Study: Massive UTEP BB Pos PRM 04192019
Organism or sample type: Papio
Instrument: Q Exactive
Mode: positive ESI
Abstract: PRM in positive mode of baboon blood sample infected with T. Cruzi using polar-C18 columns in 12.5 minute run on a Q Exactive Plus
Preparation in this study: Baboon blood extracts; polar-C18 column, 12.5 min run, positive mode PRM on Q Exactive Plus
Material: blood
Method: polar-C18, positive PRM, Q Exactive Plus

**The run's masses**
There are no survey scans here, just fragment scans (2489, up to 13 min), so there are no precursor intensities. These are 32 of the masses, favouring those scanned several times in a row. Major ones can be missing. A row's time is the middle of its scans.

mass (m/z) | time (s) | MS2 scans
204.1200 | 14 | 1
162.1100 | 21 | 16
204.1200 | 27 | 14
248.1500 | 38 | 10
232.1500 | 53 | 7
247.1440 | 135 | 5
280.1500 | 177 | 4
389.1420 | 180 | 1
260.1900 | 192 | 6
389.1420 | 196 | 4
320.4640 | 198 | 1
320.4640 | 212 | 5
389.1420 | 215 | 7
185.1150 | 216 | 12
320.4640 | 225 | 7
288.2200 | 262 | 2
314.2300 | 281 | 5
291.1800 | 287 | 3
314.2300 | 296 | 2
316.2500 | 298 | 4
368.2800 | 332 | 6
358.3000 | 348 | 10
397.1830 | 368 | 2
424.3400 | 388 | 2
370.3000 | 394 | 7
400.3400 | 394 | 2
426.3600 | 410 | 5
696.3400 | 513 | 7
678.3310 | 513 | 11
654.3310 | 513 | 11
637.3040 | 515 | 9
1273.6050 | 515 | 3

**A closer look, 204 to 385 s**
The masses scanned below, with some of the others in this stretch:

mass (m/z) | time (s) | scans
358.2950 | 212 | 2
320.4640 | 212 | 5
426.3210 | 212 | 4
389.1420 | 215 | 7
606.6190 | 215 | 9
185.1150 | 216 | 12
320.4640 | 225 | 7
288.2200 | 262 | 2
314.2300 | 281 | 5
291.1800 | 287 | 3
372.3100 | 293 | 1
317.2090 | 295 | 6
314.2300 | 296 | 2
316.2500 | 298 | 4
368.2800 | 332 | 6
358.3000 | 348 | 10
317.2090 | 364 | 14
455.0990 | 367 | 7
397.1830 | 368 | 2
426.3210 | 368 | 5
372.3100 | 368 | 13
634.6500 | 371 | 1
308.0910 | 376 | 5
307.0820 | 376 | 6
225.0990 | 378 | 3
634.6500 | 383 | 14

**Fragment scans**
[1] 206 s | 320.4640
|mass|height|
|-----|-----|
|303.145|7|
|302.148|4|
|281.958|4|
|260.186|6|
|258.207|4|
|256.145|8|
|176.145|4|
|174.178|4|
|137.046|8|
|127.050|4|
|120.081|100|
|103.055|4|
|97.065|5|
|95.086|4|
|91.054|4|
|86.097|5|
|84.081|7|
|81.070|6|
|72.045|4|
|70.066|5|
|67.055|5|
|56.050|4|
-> Fragments with one fitting formula: 120.081 C8H10N+, 86.097 C5H12N+, 84.081 C5H10N+, 81.070 C6H9+, 70.066 C4H8N+. Commonly read as 120.081 (phenylalanine immonium), though other structures fit.

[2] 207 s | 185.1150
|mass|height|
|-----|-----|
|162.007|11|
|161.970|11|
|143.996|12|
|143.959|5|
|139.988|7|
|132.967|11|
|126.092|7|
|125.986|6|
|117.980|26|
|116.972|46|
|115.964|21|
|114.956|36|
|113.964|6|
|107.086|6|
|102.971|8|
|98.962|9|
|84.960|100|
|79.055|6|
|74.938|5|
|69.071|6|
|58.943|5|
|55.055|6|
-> Likely inorganic or metal-containing ion. A better scan would help confirm this.

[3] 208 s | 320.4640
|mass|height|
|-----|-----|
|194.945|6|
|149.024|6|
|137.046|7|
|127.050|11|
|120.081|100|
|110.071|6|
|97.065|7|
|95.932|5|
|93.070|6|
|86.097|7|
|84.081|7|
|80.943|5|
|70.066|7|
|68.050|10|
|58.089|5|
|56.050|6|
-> Fragments with one fitting formula: 120.081 C8H10N+, 93.070 C7H9+, 86.097 C5H12N+, 84.081 C5H10N+, 70.066 C4H8N+, 68.050 C4H6N+, 56.050 C3H6N+. Commonly read as 120.081 (phenylalanine immonium), though other structures fit.

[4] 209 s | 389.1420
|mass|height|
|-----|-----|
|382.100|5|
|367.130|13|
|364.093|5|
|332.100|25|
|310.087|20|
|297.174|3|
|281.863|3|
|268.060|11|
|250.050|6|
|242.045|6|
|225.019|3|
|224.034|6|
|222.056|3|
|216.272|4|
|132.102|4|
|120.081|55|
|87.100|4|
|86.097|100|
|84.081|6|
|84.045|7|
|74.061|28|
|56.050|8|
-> Fragments with one fitting formula: 120.081 C8H10N+, 86.097 C5H12N+, 84.081 C5H10N+, 84.045 C4H6NO+, 74.061 C3H8NO+, 56.050 C3H6N+. Commonly read as 120.081 (phenylalanine immonium), 86.097 (leucine or isoleucine immonium), though other structures fit.

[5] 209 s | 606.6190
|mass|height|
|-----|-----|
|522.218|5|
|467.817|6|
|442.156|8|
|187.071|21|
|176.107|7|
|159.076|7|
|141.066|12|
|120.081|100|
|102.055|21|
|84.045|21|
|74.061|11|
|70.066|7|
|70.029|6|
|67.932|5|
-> Candidate ion formulas, none certain: C40H80NO2+ 0.55. If C40H80NO2+: fragments: 120.081 C8H10N+, 102.055 C4H8NO2+, 84.045 C4H6NO+, 74.061 C3H8NO+, 70.066 C4H8N+, 70.029 C3H4NO+.

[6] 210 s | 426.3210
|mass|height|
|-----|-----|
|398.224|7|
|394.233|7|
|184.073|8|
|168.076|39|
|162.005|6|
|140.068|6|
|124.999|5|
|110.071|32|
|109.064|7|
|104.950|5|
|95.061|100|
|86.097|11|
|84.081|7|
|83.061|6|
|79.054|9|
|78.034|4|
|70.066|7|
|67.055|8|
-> Fragments with one fitting formula: 95.061 C5H7N2+, 86.097 C5H12N+, 84.081 C5H10N+, 83.061 C4H7N2+, 79.054 C6H7+, 70.066 C4H8N+, 67.055 C5H7+.

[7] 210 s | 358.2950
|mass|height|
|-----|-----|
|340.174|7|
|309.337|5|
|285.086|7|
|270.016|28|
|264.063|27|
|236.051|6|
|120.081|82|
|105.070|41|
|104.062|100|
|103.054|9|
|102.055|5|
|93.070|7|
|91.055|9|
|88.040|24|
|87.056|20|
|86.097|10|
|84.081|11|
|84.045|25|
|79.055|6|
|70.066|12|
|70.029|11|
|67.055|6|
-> Tentative composition C20H40NO4+. A better scan would help confirm this.
Fragment ions: m/z 67.055 C5H7+ | m/z 70.029 C3H4NO+ | m/z 70.066 C4H8N+ | m/z 79.055 C6H7+ | m/z 84.045 C4H6NO+ | m/z 84.081 C5H10N+ | m/z 86.097 C5H12N+ | m/z 88.040 C3H6NO2+ | m/z 91.055 C7H7+ | m/z 93.070 C7H9+ | m/z 102.055 C4H8NO2+ | m/z 103.054 C8H7+ | m/z 105.070 C8H9+ | m/z 120.081 C8H10N+

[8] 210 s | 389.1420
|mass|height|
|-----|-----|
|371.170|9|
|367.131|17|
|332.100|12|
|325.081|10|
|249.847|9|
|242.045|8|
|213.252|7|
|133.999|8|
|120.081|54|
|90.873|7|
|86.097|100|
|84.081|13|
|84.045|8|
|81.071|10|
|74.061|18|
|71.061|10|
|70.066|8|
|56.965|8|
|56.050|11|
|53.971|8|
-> Fragments with one fitting formula: 120.081 C8H10N+, 86.097 C5H12N+, 84.081 C5H10N+, 84.045 C4H6NO+, 81.071 C6H9+, 74.061 C3H8NO+, 71.061 C3H7N2+, 70.066 C4H8N+, 56.050 C3H6N+. Commonly read as 120.081 (phenylalanine immonium), 86.097 (leucine or isoleucine immonium), though other structures fit.

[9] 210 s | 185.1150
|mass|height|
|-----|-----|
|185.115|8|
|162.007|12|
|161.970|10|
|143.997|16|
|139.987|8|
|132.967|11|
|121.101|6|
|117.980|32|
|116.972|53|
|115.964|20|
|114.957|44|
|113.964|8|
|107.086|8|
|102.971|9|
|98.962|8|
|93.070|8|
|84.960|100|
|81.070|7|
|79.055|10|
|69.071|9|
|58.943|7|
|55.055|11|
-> Likely inorganic or metal-containing ion. A better scan would help confirm this.

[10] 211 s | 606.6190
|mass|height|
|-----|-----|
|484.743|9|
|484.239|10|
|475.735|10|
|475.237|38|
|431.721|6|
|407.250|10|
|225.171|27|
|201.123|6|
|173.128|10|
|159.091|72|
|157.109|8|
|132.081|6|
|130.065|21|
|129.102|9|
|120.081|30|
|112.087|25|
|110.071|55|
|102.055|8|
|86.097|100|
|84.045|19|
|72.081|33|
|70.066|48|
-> Fragments with one fitting formula: 132.081 C9H10N+, 130.065 C9H8N+, 120.081 C8H10N+, 102.055 C4H8NO2+, 86.097 C5H12N+, 84.045 C4H6NO+, 72.081 C4H10N+, 70.066 C4H8N+. Commonly read as 130.065 (indole methylene), 120.081 (phenylalanine immonium), 86.097 (leucine or isoleucine immonium), though other structures fit.

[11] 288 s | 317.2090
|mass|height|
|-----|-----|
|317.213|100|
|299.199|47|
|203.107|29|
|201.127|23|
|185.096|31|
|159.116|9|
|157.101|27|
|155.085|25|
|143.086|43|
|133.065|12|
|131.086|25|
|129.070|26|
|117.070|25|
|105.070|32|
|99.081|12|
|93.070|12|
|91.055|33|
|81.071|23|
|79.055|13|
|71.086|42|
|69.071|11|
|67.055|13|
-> The ion is C20H29O3+.
Fragment ions: m/z 67.055 C5H7+ | m/z 69.071 C5H9+ | m/z 71.086 C5H11+ | m/z 79.055 C6H7+ | m/z 81.071 C6H9+ | m/z 91.055 C7H7+ | m/z 93.070 C7H9+ | m/z 99.081 C6H11O+ | m/z 105.070 C8H9+ | m/z 117.070 C9H9+ | m/z 129.070 C10H9+ loss of C10H20O3 | m/z 131.086 C10H11+ loss of C10H18O3 | m/z 133.065 C9H9O+ loss of C11H20O2 | m/z 143.086 C11H11+ loss of C9H18O3 | m/z 155.085 C12H11+ loss of C8H18O3 | m/z 157.101 C12H13+ loss of C8H16O3 | m/z 185.096 C13H13O+ loss of C7H16O2 | m/z 201.127 C14H17O+ loss of C6H12O2 | m/z 203.107 C13H15O2+ loss of C7H14O | m/z 299.199 C20H27O2+ loss of H2O | m/z 317.213 C20H29O3+ (precursor)

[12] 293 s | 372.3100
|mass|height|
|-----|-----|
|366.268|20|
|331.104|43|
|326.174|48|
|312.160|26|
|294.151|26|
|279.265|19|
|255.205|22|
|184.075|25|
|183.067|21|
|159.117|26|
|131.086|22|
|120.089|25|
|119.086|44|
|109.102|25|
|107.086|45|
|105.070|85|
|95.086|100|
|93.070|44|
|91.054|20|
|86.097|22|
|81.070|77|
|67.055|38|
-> The ion is C21H42NO4+.
Fragment ions: m/z 67.055 C5H7+ | m/z 81.070 C6H9+ | m/z 86.097 C5H12N+ | m/z 91.054 C7H7+ | m/z 93.070 C7H9+ | m/z 95.086 C7H11+ | m/z 105.070 C8H9+ | m/z 107.086 C8H11+ | m/z 109.102 C8H13+ | m/z 119.086 C9H11+ | m/z 131.086 C10H11+ | m/z 159.117 C12H15+

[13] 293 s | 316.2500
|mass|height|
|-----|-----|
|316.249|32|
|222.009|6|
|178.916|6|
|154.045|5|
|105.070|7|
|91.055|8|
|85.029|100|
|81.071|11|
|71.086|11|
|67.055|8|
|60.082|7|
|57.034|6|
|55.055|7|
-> Tentative: CAR 10:0 (C17H33NO4, [M+H]+). Belongs to acylcarnitine.
Fragment ions: m/z 57.034 C3H5O+ | m/z 60.082 C3H10N+ | m/z 67.055 C5H7+ | m/z 71.086 C5H11+ | m/z 81.071 C6H9+ | m/z 85.029 C4H5O2+ | m/z 316.249 C17H34NO4+ (precursor)

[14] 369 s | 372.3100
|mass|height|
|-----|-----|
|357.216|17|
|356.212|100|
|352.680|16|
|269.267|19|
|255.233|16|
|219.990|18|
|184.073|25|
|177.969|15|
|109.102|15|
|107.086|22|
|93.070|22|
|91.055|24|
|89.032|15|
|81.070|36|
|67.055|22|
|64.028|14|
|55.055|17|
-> Tentative composition C21H42NO4+. A better scan would help confirm this.

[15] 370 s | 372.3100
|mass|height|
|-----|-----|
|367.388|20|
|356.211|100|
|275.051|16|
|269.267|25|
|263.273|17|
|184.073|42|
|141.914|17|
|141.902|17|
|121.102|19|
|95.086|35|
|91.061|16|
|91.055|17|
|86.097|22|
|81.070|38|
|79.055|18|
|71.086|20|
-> Fragments with one fitting formula: 121.102 C9H13+, 95.086 C7H11+, 91.055 C7H7+, 86.097 C5H12N+, 81.070 C6H9+, 79.055 C6H7+, 71.086 C5H11+. Commonly read as 91.055 (benzyl or tropylium), though other structures fit.

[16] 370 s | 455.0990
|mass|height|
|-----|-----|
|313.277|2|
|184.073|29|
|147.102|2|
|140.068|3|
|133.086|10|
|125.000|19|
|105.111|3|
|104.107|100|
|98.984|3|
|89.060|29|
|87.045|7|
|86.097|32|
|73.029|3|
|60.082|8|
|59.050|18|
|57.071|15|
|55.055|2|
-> Fragments with one fitting formula: 104.107 C5H14NO+, 89.060 C4H9O2+, 87.045 C4H7O2+, 86.097 C5H12N+, 60.082 C3H10N+, 59.050 C3H7O+, 57.071 C4H9+. Commonly read as 104.107 (choline), 89.060 (polyethylene glycol unit), though other structures fit.

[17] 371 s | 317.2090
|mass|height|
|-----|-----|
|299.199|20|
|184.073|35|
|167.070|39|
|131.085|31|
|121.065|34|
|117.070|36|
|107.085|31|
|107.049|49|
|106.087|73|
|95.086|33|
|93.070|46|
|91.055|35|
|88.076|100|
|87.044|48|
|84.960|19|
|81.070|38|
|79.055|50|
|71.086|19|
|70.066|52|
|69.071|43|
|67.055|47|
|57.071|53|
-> Candidate ion formulas, none certain: C15H29N2O5+ 0.51. The first would be C15H28N2O5 as [M+H]+. If C15H29N2O5+: fragments: 299.199 C15H27N2O4+, 167.070 C9H11O3+, 131.085 C10H11+, 121.065 C8H9O+, 117.070 C9H9+, 107.085 C8H11+, 107.049 C7H7O+, 106.087 C4H12NO2+, 95.086 C7H11+, 93.070 C7H9+, 91.055 C7H7+, 88.076 C4H10NO+, 87.044 C4H7O2+, 81.070 C6H9+, 79.055 C6H7+, 71.086 C5H11+, 70.066 C4H8N+, 69.071 C5H9+, 67.055 C5H7+, 57.071 C4H9+. Neutral losses: H2O to 299.199.

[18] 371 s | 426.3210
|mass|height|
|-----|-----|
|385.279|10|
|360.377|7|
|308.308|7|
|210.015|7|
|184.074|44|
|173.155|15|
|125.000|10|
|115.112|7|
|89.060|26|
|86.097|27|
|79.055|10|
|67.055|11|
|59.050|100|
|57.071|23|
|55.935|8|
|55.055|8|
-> Fragments with one fitting formula: 89.060 C4H9O2+, 86.097 C5H12N+, 79.055 C6H7+, 67.055 C5H7+, 59.050 C3H7O+, 57.071 C4H9+, 55.055 C4H7+. Commonly read as 89.060 (polyethylene glycol unit), though other structures fit.

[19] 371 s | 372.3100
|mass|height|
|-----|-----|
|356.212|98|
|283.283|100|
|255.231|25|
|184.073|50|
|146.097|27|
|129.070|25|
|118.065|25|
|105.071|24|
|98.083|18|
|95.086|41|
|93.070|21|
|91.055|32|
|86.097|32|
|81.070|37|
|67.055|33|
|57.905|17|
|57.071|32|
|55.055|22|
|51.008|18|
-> Fragments with one fitting formula: 146.097 C10H12N+, 118.065 C8H8N+, 105.071 C8H9+, 95.086 C7H11+, 93.070 C7H9+, 91.055 C7H7+, 86.097 C5H12N+, 81.070 C6H9+, 67.055 C5H7+, 57.071 C4H9+, 55.055 C4H7+. Commonly read as 91.055 (benzyl or tropylium), though other structures fit.

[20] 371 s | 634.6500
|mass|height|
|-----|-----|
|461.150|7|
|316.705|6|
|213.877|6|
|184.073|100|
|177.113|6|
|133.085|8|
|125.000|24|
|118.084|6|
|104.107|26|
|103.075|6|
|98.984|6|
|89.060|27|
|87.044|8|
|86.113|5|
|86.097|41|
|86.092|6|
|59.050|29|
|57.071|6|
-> Fragments with one fitting formula: 104.107 C5H14NO+, 89.060 C4H9O2+, 87.044 C4H7O2+, 86.097 C5H12N+, 59.050 C3H7O+, 57.071 C4H9+. Commonly read as 104.107 (choline), 89.060 (polyethylene glycol unit), though other structures fit.

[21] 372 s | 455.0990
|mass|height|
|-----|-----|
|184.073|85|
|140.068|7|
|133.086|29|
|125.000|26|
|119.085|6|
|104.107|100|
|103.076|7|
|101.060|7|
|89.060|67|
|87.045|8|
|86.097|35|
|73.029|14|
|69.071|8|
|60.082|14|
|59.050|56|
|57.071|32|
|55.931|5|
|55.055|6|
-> Fragments with one fitting formula: 104.107 C5H14NO+, 89.060 C4H9O2+, 87.045 C4H7O2+, 86.097 C5H12N+, 73.029 C3H5O2+, 69.071 C5H9+, 60.082 C3H10N+, 59.050 C3H7O+, 57.071 C4H9+, 55.055 C4H7+. Commonly read as 104.107 (choline), 89.060 (polyethylene glycol unit), though other structures fit.

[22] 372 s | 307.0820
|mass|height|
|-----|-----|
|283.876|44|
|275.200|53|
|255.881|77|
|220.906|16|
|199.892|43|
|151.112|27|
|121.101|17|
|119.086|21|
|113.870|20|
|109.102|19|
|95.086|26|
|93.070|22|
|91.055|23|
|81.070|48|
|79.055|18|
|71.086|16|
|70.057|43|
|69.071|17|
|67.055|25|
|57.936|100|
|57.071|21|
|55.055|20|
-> Fragments with one fitting formula: 119.086 C9H11+, 109.102 C8H13+, 95.086 C7H11+, 93.070 C7H9+, 91.055 C7H7+, 81.070 C6H9+, 79.055 C6H7+, 71.086 C5H11+, 69.071 C5H9+, 67.055 C5H7+, 57.071 C4H9+, 55.055 C4H7+. Commonly read as 91.055 (benzyl or tropylium), though other structures fit.

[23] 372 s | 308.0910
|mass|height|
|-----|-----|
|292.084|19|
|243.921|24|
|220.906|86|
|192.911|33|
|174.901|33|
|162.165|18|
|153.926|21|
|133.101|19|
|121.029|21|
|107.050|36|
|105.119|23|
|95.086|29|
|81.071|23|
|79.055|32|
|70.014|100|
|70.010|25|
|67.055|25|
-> Fragments with one fitting formula: 133.101 C10H13+, 95.086 C7H11+, 81.071 C6H9+, 79.055 C6H7+, 67.055 C5H7+.

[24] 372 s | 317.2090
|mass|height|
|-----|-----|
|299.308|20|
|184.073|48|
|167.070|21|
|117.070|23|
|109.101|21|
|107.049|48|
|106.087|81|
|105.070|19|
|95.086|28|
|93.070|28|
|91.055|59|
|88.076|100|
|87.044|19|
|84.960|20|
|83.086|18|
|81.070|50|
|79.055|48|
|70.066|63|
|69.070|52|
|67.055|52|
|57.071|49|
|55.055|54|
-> Fragments with one fitting formula: 117.070 C9H9+, 106.087 C4H12NO2+, 105.070 C8H9+, 95.086 C7H11+, 93.070 C7H9+, 91.055 C7H7+, 88.076 C4H10NO+, 87.044 C4H7O2+, 83.086 C6H11+, 81.070 C6H9+, 79.055 C6H7+, 70.066 C4H8N+, 69.070 C5H9+, 67.055 C5H7+, 57.071 C4H9+, 55.055 C4H7+. Commonly read as 91.055 (benzyl or tropylium), 70.066 (proline immonium), though other structures fit.

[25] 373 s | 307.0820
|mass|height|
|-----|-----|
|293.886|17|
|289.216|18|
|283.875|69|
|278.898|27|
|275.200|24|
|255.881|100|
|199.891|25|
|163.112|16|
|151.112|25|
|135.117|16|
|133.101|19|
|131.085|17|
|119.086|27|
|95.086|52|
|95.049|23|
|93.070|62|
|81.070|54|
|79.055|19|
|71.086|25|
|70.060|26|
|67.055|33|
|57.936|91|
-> Tentative composition C15H15O7+. The call may need more than this one scan.

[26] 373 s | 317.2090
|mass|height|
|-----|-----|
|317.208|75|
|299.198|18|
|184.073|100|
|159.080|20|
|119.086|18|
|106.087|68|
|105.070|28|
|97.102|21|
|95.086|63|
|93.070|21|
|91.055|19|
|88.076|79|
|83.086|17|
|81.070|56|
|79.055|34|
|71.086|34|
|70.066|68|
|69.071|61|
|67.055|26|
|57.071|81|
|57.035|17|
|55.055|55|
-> Neutral losses: H2O to 299.198. Fragments with one fitting formula: 119.086 C9H11+, 106.087 C4H12NO2+, 105.070 C8H9+, 97.102 C7H13+, 95.086 C7H11+, 93.070 C7H9+, 91.055 C7H7+, 88.076 C4H10NO+, 83.086 C6H11+, 81.070 C6H9+, 79.055 C6H7+, 71.086 C5H11+, 70.066 C4H8N+, 69.071 C5H9+, 67.055 C5H7+, 57.071 C4H9+, 57.035 C3H5O+, 55.055 C4H7+. Commonly read as 91.055 (benzyl or tropylium), 70.066 (proline immonium), though other structures fit.

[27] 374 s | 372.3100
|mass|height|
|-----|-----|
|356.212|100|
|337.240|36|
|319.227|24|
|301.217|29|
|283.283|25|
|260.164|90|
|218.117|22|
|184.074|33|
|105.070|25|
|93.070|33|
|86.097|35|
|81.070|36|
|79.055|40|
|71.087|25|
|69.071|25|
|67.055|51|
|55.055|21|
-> Fragments with one fitting formula: 105.070 C8H9+, 93.070 C7H9+, 86.097 C5H12N+, 81.070 C6H9+, 79.055 C6H7+, 71.087 C5H11+, 69.071 C5H9+, 67.055 C5H7+, 55.055 C4H7+.

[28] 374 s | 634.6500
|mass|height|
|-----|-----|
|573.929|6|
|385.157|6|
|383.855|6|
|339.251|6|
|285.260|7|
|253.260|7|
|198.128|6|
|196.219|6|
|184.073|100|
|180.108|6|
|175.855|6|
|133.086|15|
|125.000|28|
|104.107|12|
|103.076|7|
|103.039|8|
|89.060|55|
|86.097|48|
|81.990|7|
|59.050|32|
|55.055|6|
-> Fragments with one fitting formula: 104.107 C5H14NO+, 103.039 C4H7O3+, 89.060 C4H9O2+, 86.097 C5H12N+, 59.050 C3H7O+, 55.055 C4H7+. Commonly read as 89.060 (polyethylene glycol unit), though other structures fit.

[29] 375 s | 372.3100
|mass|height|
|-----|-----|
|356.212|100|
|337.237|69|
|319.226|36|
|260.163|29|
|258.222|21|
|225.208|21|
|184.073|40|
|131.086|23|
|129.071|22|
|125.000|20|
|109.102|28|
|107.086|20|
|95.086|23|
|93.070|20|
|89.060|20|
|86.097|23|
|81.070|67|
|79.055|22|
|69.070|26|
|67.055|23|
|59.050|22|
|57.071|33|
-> Fragments with one fitting formula: 129.071 C10H9+, 109.102 C8H13+, 107.086 C8H11+, 95.086 C7H11+, 93.070 C7H9+, 89.060 C4H9O2+, 86.097 C5H12N+, 81.070 C6H9+, 79.055 C6H7+, 69.070 C5H9+, 67.055 C5H7+, 59.050 C3H7O+, 57.071 C4H9+. Commonly read as 89.060 (polyethylene glycol unit), though other structures fit.

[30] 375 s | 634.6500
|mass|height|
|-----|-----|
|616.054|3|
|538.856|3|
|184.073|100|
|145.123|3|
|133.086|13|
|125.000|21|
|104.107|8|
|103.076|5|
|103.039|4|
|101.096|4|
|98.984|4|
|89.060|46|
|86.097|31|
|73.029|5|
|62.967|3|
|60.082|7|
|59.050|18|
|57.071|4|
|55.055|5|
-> Fragments with one fitting formula: 104.107 C5H14NO+, 89.060 C4H9O2+, 86.097 C5H12N+, 73.029 C3H5O2+, 60.082 C3H10N+, 59.050 C3H7O+. Commonly read as 89.060 (polyethylene glycol unit), though other structures fit.

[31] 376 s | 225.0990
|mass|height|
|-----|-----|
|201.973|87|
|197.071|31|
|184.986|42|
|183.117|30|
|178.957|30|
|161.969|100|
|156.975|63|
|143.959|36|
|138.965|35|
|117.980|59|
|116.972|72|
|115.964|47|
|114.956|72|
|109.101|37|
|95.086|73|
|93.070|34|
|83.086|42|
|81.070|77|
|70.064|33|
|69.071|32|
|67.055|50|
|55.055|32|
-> Likely inorganic or metal-containing ion. A better scan would help confirm this.

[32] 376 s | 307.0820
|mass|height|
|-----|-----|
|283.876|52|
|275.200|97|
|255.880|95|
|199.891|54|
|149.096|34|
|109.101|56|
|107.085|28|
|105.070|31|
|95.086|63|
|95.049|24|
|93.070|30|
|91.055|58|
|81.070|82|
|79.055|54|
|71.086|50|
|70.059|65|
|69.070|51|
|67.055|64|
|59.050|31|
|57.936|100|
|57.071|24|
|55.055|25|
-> Tentative composition C15H15O7+. The call may need more than this one scan.

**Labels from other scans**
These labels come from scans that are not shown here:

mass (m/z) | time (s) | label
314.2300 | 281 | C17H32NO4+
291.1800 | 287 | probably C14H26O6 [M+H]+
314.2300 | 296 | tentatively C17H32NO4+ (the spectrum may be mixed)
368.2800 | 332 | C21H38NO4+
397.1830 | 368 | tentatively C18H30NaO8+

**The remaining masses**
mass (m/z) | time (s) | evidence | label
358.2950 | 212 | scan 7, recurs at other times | tentatively C20H40NO4+ (perhaps background, or a peak's tail)
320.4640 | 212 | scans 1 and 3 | unlabelled
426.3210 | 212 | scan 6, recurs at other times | unlabelled (perhaps background, or a peak's tail)
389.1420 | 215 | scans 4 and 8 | unlabelled
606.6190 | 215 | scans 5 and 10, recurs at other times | unlabelled (perhaps background, or a peak's tail)
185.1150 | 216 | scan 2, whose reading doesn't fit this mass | unlabelled
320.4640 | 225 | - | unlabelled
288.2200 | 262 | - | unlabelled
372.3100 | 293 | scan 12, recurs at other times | C21H42NO4+ (perhaps background, or a peak's tail)
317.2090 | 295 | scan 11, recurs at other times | C20H29O3+ (perhaps background, or a peak's tail)
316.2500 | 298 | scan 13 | tentatively CAR 10:0 or an isomer, C17H33NO4 [M+H]+
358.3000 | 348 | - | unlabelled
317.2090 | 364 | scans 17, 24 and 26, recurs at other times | unlabelled (perhaps background, or a peak's tail)
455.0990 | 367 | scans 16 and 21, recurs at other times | unlabelled (perhaps background, or a peak's tail)
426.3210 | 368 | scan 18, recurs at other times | unlabelled (perhaps background, or a peak's tail)
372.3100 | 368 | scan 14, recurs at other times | tentatively C21H42NO4+ (perhaps background, or a peak's tail)
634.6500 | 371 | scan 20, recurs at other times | unlabelled (perhaps background, or a peak's tail)
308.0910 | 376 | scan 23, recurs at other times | unlabelled (perhaps background, or a peak's tail)
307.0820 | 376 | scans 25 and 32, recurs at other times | tentatively C15H15O7+ (perhaps background, or a peak's tail)
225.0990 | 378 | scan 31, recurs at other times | probably an inorganic or metal-containing ion (perhaps background, or a peak's tail)
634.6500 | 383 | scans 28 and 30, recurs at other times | unlabelled (perhaps background, or a peak's tail)